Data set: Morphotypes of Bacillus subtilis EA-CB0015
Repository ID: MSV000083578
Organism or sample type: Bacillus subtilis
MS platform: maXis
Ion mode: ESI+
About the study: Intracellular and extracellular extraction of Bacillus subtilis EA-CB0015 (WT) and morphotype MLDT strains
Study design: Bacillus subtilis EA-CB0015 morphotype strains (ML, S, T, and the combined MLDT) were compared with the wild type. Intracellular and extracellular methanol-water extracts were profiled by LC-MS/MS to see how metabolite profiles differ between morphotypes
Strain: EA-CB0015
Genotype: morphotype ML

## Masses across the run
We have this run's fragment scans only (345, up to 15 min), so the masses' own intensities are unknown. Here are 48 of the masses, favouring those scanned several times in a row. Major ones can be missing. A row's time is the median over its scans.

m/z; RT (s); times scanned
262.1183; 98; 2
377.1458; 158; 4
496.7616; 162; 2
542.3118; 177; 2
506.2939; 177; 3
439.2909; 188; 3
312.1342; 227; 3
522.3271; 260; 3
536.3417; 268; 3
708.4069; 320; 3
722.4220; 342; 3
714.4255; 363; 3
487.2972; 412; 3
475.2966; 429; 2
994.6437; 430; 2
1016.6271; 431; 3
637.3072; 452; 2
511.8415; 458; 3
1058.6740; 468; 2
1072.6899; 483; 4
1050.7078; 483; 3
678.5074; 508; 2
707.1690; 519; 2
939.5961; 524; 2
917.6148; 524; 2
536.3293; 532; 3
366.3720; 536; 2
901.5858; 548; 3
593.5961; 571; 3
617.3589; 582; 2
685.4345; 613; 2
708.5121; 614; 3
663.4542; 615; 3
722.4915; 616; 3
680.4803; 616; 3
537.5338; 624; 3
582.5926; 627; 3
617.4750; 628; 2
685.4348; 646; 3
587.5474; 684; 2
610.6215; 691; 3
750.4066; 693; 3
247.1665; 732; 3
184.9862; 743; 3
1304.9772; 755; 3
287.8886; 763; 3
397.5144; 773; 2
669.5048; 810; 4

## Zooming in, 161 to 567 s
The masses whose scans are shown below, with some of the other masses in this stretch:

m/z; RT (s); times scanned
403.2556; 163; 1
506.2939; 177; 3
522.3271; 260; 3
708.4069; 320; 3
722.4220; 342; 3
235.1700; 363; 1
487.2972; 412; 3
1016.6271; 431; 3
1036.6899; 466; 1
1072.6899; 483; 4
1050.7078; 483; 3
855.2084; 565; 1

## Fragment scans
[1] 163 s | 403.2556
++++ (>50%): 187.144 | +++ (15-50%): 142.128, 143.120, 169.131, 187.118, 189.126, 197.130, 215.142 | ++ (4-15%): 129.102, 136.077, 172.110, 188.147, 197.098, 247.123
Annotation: C18H35N4O6+; most likely C18H34N4O6 as [M+H]+. No structure assigned. A better scan would help confirm this.

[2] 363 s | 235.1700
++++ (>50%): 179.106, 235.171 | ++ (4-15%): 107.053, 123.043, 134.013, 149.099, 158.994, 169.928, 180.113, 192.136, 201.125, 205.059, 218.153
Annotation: [M+H]+ of C15H22O2; best candidate, uncertain: 3,5-Ditert-butyl-4-hydroxybenzaldehyde, CC(C)(C)c1cc(C=O)cc(C(C)(C)C)c1O. A better scan would help confirm this.
Possible structures for C15H22O2 [M+H]+ (probability): 3,5-Ditert-butyl-4-hydroxybenzaldehyde, CC(C)(C)c1cc(C=O)cc(C(C)(C)C)c1O 0.68; 3,5-Di-tert-butylsalicylaldehyde, CC(C)(C)c1cc(C=O)c(O)c(C(C)(C)C)c1 0.14; 3,5-Di-tert-butylbenzoic acid, CC(C)(C)c1cc(C(=O)O)cc(C(C)(C)C)c1 0.04; not listed 0.14

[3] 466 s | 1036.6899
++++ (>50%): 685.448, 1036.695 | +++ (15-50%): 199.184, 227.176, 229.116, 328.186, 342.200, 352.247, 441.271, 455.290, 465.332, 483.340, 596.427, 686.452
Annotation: C53H94N7O13+; most likely C53H93N7O13 as [M+H]+. No structure assigned.
Possible structures for C53H93N7O13 [M+H]+ (probability): Surfactin C, CC(C)CCCCCCCCCC1CC(O)=NC(CCC(=O)O)C(O)=NC(CC(C)C)C(O)=NC(CC(C)C)C(O)=NC(C(C)C)C(O)=NC(CC(=O)O)C(O)=NC(CC(C)C)C(O)=NC(CC(C)C)C(=O)O1 0.11; CCCCCCCCCCCCC1CC(=O)NC(CCC(=O)O)C(=O)NC(CC(C)C)C(=O)NC(CC(C)C)C(=O)NC(C(C)C)C(=O)NC(CC(=O)O)C(=O)NC(CC(C)C)C(=O)NC(CC(C)C)C(=O)O1 0.11; CCC(C)CCCCCCCCC1CC(O)=NC(CCC(=O)O)C(O)=NC(CC(C)C)C(O)=NC(CC(C)C)C(O)=NC(C(C)C)C(O)=NC(CC(=O)O)C(O)=NC(CC(C)C)C(O)=NC(CC(C)C)C(=O)O1 0.06; CC(C)CCCCCCCCCCC1OC(=O)C(CC(C)C)NC(=O)C(CC(C)C)NC(=O)C(CC(=O)O)NC(=O)C(C(C)C)NC(=O)C(CC(C)C)NC(=O)C(CC(C)C)NC(=O)C(CCC(=O)O)NC1=O 0.04; not listed 0.68

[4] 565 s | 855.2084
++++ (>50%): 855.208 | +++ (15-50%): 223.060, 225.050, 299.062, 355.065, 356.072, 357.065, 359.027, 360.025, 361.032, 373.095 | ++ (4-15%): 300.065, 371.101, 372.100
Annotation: No confident match or formula.

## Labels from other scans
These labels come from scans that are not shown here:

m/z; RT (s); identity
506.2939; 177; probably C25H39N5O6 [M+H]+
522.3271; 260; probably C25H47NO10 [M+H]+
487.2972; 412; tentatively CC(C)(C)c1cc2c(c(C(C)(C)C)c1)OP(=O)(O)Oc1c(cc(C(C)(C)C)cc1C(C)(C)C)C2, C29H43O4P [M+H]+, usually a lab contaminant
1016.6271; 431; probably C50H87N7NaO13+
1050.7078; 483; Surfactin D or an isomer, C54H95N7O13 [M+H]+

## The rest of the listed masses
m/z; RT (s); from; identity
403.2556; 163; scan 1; probably C18H34N4O6 [M+H]+
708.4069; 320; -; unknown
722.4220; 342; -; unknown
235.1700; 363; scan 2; tentatively 3,5-Ditert-butyl-4-hydroxybenzaldehyde, C15H22O2 [M+H]+, usually a lab contaminant
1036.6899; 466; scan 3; probably C53H93N7O13 [M+H]+
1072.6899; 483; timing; probably [M+Na]+ of the molecule that gives 1050.7078 (Surfactin D or an isomer)
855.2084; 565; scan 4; unknown

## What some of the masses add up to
- At 483 s, 2 masses probably come from one molecule, Surfactin D or an isomer (C54H95N7O13): 1050.7078 [M+H]+ and 1072.6899 [M+Na]+.